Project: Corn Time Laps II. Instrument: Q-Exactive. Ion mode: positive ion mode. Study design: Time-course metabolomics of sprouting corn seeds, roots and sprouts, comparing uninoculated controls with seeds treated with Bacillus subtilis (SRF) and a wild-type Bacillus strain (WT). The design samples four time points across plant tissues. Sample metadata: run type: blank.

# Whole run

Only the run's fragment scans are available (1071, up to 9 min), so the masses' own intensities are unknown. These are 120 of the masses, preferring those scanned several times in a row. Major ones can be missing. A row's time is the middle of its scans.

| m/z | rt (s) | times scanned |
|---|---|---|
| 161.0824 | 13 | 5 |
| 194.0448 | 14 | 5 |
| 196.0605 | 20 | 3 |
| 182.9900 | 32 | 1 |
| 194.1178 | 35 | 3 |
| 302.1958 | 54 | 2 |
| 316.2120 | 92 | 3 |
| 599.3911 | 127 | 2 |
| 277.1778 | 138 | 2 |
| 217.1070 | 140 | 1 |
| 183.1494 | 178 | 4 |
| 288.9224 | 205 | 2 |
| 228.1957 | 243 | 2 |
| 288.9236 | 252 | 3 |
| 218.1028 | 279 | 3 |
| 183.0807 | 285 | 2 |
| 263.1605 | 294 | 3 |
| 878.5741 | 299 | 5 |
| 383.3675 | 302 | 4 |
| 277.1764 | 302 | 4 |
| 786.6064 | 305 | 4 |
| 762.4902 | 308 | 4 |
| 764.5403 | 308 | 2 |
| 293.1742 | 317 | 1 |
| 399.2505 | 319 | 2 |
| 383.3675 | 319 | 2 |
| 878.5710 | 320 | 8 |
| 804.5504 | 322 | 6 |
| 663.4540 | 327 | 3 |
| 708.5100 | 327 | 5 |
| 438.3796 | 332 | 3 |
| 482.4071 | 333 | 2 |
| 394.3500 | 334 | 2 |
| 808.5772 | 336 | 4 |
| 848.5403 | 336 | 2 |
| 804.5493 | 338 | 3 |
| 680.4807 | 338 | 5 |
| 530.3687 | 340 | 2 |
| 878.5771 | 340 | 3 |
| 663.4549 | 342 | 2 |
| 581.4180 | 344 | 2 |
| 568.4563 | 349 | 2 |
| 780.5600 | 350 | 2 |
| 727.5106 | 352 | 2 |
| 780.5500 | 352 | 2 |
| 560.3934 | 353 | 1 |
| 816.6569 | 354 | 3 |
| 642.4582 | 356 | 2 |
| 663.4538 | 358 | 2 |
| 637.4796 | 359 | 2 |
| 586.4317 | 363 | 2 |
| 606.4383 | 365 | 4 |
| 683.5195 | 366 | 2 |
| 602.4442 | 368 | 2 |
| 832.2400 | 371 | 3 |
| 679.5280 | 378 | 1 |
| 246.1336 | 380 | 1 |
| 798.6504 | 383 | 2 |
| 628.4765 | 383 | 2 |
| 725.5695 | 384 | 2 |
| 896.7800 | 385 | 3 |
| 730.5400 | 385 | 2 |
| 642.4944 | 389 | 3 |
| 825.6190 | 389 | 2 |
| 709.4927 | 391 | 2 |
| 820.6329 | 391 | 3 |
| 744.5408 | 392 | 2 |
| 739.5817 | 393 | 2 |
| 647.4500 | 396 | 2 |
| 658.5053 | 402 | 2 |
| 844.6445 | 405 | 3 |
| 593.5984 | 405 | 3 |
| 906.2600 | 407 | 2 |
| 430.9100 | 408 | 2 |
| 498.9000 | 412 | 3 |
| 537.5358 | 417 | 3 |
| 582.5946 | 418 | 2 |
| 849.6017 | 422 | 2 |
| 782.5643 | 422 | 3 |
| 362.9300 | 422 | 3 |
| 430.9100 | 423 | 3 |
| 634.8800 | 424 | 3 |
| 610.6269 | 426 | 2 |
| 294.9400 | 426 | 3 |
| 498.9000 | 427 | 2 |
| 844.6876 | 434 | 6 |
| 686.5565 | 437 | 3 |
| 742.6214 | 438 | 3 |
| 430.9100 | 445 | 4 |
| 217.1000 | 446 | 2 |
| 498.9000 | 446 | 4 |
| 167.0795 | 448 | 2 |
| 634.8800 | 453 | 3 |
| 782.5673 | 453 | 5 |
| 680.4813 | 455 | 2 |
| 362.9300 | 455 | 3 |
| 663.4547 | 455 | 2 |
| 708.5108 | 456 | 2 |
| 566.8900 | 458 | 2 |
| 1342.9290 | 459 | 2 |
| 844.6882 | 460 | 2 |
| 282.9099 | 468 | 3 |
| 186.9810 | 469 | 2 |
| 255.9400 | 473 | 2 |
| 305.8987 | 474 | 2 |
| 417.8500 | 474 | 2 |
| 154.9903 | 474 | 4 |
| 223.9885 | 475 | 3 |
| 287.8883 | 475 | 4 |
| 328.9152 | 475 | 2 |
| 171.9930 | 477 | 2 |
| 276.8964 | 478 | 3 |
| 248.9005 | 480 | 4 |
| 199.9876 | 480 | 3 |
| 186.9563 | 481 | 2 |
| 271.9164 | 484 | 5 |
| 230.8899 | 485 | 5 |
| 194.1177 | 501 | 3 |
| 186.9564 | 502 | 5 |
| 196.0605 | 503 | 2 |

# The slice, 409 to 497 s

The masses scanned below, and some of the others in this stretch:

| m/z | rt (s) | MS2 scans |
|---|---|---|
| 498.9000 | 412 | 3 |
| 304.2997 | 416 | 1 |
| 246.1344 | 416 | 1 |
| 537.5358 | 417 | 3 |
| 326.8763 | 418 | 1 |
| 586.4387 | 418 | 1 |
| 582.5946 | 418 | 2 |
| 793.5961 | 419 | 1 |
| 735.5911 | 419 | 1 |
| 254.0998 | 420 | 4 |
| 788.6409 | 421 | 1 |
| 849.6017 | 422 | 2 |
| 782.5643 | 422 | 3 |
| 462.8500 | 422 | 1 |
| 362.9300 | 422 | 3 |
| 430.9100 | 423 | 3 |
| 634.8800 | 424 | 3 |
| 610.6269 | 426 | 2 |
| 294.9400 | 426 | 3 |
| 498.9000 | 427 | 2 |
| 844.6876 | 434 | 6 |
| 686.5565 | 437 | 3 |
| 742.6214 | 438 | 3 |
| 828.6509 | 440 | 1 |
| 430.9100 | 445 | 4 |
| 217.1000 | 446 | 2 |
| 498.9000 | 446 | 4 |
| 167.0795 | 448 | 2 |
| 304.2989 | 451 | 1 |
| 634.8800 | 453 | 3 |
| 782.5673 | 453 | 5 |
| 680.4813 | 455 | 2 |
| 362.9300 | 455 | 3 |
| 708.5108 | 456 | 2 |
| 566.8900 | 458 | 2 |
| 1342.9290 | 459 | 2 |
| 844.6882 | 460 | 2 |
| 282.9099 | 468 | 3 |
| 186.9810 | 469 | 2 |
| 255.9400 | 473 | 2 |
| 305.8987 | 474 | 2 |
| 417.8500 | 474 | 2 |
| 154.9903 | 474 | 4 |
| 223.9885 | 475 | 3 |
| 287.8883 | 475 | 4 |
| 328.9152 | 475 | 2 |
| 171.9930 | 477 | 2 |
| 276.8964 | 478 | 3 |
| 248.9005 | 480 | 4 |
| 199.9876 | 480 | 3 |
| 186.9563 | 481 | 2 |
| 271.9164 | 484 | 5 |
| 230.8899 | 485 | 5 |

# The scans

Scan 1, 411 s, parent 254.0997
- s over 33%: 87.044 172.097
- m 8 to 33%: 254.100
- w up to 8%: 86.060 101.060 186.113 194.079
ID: [M+Na]+ of C10H17NO5; best candidate, uncertain: 2-[acetyl(2-acetyloxyethyl)amino]ethyl acetate, CC(=O)OCCN(CCOC(C)=O)C(C)=O.
Possible structures for C10H17NO5 [M+Na]+ (probability): 2-[acetyl(2-acetyloxyethyl)amino]ethyl acetate, CC(=O)OCCN(CCOC(C)=O)C(C)=O (0.65) | something else (0.35)
Peak formulas, by exact mass: 87.044: C4H7O2+ (loss of C6H10NNaO3) | 172.097: C8H14NO3+ (loss of C2H3NaO2) | 194.079: C8H13NNaO3+ (loss of C2H4O2) | 254.100: C10H17NNaO5+ precursor

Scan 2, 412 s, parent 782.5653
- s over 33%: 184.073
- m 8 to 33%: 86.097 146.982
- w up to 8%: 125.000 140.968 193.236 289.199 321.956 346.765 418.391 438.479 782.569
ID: The ion is C42H82NNaO8P+. Likely class: Glycerophospholipids.
Peak formulas, by exact mass: 86.097: C5H12N+ | 146.982: C2H5NaO4P+ | 782.569: C42H82NNaO8P+ precursor

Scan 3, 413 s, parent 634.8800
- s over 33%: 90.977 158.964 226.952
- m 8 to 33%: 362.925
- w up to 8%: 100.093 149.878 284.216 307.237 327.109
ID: Reads as salt cluster ion.

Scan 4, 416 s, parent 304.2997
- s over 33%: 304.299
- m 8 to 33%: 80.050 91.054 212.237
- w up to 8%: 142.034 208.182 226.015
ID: Tentatively Benzododecinium, CCCCCCCCCCCC[N+](C)(C)Cc1ccccc1 or a related isomer (C21H38N, [M]+).
Peak formulas, by exact mass: 80.050: C5H6N+ | 91.054: C7H7+ | 212.237: C14H30N+ (loss of C7H8) | 304.299: C21H38N+ precursor

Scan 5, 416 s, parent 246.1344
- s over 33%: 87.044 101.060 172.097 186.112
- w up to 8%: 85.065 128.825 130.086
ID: C11H20NO5+; most likely C11H19NO5 as [M+H]+. No structure assigned.
Possible structures for C11H19NO5 [M+H]+ (probability): CCC(=O)OCCN(CCOC(C)=O)C(C)=O (in silico) (0.14) | CCC(=O)N(CCOC(C)=O)CCOC(C)=O (in silico) (0.05) | something else (0.81)
Peak formulas, by exact mass: 85.065: C5H9O+ (loss of C6H11NO4) | 87.044: C4H7O2+ (loss of C7H13NO3) | 101.060: C5H9O2+ (loss of C6H11NO3) | 130.086: C6H12NO2+ (loss of C5H8O3) | 172.097: C8H14NO3+ (loss of C3H6O2) | 186.112: C9H16NO3+ (loss of C2H4O2)

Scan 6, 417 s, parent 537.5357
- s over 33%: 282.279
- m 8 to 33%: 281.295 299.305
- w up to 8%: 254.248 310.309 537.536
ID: [M+H]+ of C34H68N2O2; probably N-[2-(hexadecanoylamino)ethyl]hexadecanamide, CCCCCCCCCCCCCCCC(=O)NCCNC(=O)CCCCCCCCCCCCCCC or a near isomer.
Peak formulas, by exact mass: 281.295: C18H37N2+ | 282.279: C18H36NO+ | 299.305: C18H39N2O+ | 537.536: C34H69N2O2+ precursor

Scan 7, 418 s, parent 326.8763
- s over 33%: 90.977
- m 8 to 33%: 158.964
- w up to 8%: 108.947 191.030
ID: Likely salt cluster ion: C2H4O4Cl2F3Na3K+.

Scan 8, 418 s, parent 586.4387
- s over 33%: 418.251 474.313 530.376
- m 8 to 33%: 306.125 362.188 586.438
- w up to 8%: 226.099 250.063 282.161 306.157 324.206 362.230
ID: C36H61NO3P+; most likely C36H60NO3P as [M+H]+. No structure assigned.
Possible structures for C36H60NO3P [M+H]+ (probability): CCCCN(CCCC)P(=O)(Oc1ccc(C(C)(C)C)cc1C(C)(C)C)Oc1ccc(C(C)(C)C)cc1C(C)(C)C (in silico) (0.11) | CC(C)(C)c1cc(C(C)(C)C)c(OP(N)(=O)Oc2c(C(C)(C)C)cc(C(C)(C)C)cc2C(C)(C)C)c(C(C)(C)C)c1 (in silico) (0.03) | something else (0.86)
Peak formulas, by exact mass: 250.063: C12H13NO3P+ | 306.125: C16H21NO3P+ | 362.188: C20H29NO3P+ | 418.251: C24H37NO3P+ (loss of C12H24) | 474.313: C28H45NO3P+ (loss of C8H16) | 530.376: C32H53NO3P+ (loss of C4H8) | 586.438: C36H61NO3P+ precursor

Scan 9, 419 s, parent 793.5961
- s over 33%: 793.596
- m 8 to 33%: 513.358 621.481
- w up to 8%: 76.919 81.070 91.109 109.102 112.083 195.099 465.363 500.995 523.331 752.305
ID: C48H82NaO7+; most likely C48H82O7 as [M+Na]+. No structure assigned.
Peak formulas, by exact mass: 81.070: C6H9+ | 109.102: C8H13+ | 195.099: C9H16NaO3+ | 793.596: C48H82NaO7+ precursor

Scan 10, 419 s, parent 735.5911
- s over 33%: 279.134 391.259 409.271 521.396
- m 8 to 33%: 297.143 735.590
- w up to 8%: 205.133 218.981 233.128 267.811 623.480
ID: Candidate ion formulas, none certain: C43H79N2O7+ 0.20.

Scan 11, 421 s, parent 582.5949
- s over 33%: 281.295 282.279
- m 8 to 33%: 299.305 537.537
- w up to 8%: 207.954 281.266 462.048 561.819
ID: Tentatively N-[2-(hexadecanoylamino)ethyl]octadecanamide, CCCCCCCCCCCCCCCCCC(=O)NCCNC(=O)CCCCCCCCCCCCCCC or a related isomer (C36H72N2O2, [M+NH4]+).
Peak formulas, by exact mass: 281.295: C18H37N2+ | 282.279: C18H36NO+ | 299.305: C18H39N2O+ | 537.537: C34H69N2O2+ (loss of C2H7N)

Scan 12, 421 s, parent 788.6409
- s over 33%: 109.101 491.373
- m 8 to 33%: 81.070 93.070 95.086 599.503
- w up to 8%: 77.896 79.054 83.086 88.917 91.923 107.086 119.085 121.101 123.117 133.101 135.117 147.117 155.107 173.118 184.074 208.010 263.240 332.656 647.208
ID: Elutes with scan 9, and the two masses fit one molecule, C48H82O7, as [M+Na]+ there and [M+NH4]+ here. So this ion is probably C48H86NO7+.
Peak formulas, by exact mass: 79.054: C6H7+ | 81.070: C6H9+ | 83.086: C6H11+ | 93.070: C7H9+ | 95.086: C7H11+ | 107.086: C8H11+ | 109.101: C8H13+ | 119.085: C9H11+ | 121.101: C9H13+ | 123.117: C9H15+ | 133.101: C10H13+ | 147.117: C11H15+ | 173.118: C9H17O3+ | 491.373: C30H51O5+ | 599.503: C39H67O4+ (loss of C9H19NO3)

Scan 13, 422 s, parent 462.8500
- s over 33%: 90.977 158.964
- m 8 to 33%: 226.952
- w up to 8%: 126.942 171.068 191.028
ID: Likely salt cluster ion: C4H8O10Cl2Na6K+.

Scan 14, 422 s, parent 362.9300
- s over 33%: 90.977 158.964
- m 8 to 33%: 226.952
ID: Reads as salt cluster ion.

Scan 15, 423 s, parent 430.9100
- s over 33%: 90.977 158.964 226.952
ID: Reads as salt cluster ion.

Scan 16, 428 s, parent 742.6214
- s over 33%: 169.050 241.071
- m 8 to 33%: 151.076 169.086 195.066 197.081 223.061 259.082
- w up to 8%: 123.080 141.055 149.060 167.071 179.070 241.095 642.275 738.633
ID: Small ions: 151.076 C9H11O2+, 141.055 C7H9O3+.

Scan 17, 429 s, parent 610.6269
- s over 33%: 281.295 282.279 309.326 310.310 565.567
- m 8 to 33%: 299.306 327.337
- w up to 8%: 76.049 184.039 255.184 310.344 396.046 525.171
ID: Candidate ion formulas, none certain: C38H80N3O2+ 0.17.

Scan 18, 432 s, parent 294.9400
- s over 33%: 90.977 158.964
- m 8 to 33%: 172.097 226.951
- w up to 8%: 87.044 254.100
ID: Reads as salt cluster ion.

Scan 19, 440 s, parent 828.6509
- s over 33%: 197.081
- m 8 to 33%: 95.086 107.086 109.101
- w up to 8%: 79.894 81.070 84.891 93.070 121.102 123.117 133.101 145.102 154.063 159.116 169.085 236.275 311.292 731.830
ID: Best ion formula, uncertain: C54H86NO5+.
Peak formulas, by exact mass: 81.070: C6H9+ | 93.070: C7H9+ | 95.086: C7H11+ | 107.086: C8H11+ | 109.101: C8H13+ | 121.102: C9H13+ | 123.117: C9H15+ | 133.101: C10H13+ | 145.102: C11H13+ | 159.116: C12H15+ | 197.081: C10H13O4+

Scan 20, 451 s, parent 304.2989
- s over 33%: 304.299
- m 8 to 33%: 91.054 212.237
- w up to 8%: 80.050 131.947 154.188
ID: Best ion formula, uncertain: C21H38N+.
Peak formulas, by exact mass: 80.050: C5H6N+ | 91.054: C7H7+ | 212.237: C14H30N+ (loss of C7H8) | 304.299: C21H38N+ precursor

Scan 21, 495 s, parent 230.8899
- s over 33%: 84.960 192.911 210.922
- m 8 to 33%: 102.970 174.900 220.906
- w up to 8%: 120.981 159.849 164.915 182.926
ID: Reads as inorganic or metal-containing ion.

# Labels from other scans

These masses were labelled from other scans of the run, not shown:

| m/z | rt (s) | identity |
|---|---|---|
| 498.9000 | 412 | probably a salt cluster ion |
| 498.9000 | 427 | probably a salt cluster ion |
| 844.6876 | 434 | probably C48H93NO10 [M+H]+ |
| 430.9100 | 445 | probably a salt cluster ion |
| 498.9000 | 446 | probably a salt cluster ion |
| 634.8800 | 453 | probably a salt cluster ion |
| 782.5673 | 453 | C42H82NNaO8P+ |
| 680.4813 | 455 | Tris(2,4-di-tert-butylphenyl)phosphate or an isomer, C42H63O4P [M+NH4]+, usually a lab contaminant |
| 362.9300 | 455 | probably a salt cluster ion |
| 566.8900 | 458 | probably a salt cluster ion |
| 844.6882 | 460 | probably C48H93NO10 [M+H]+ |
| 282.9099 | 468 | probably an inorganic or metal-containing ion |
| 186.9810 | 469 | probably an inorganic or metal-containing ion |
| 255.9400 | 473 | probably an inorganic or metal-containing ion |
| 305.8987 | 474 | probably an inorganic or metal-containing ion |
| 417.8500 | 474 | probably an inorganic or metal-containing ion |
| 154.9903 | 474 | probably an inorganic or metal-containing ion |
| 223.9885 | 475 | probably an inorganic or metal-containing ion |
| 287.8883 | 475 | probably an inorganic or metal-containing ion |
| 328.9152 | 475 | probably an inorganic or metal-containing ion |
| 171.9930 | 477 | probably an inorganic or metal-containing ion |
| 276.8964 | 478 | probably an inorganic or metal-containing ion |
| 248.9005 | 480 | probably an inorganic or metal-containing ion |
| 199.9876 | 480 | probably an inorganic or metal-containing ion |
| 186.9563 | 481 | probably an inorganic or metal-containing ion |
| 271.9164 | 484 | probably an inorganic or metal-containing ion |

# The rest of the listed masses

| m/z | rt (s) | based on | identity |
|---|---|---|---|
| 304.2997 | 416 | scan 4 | tentatively Benzododecinium or an isomer, C21H38N [M]+, usually a lab contaminant |
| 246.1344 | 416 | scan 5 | probably C11H19NO5 [M+H]+ |
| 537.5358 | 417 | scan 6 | likely N-[2-(hexadecanoylamino)ethyl]hexadecanamide or an isomer, C34H68N2O2 [M+H]+, usually a lab contaminant |
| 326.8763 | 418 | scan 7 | probably a salt cluster ion |
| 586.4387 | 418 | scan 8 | probably C36H60NO3P [M+H]+ |
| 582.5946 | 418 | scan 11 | tentatively N-[2-(hexadecanoylamino)ethyl]octadecanamide or an isomer, C36H72N2O2 [M+NH4]+, usually a lab contaminant |
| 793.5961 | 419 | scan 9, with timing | probably [M+Na]+ of the molecule that gives 788.6409 (C48H82O7) |
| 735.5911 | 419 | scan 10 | unlabelled |
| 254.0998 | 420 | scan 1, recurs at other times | tentatively 2-[acetyl(2-acetyloxyethyl)amino]ethyl acetate, C10H17NO5 [M+Na]+, usually a lab contaminant (perhaps background, or a peak's tail) |
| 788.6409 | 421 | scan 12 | probably C48H82O7 [M+NH4]+ |
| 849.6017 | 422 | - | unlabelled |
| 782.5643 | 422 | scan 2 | C42H82NNaO8P+ |
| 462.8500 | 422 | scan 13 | probably a salt cluster ion |
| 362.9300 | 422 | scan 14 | probably a salt cluster ion |
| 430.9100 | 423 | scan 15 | probably a salt cluster ion |
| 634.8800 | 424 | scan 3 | probably a salt cluster ion |
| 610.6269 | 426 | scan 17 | unlabelled |
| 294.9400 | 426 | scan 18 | probably a salt cluster ion |
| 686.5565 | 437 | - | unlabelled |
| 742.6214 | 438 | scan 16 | unlabelled |
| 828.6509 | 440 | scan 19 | tentatively C54H86NO5+ |
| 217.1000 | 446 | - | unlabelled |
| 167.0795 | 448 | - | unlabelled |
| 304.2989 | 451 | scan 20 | tentatively C21H38N+ |
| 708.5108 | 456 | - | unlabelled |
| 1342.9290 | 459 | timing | probably [2M+NH4]+ of the molecule that gives 680.4813 (Tris(2,4-di-tert-butylphenyl)phosphate or an isomer), usually a lab contaminant |
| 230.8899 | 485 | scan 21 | probably an inorganic or metal-containing ion |

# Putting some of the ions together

- At 421 s, 2 masses probably come from one molecule, C48H82O7: 788.6409 [M+NH4]+ and 793.5961 [M+Na]+.
- At 455 s, 2 masses probably come from one molecule, Tris(2,4-di-tert-butylphenyl)phosphate or an isomer (C42H63O4P), usually a lab contaminant: 680.4813 [M+NH4]+ and 1342.9290 [2M+NH4]+.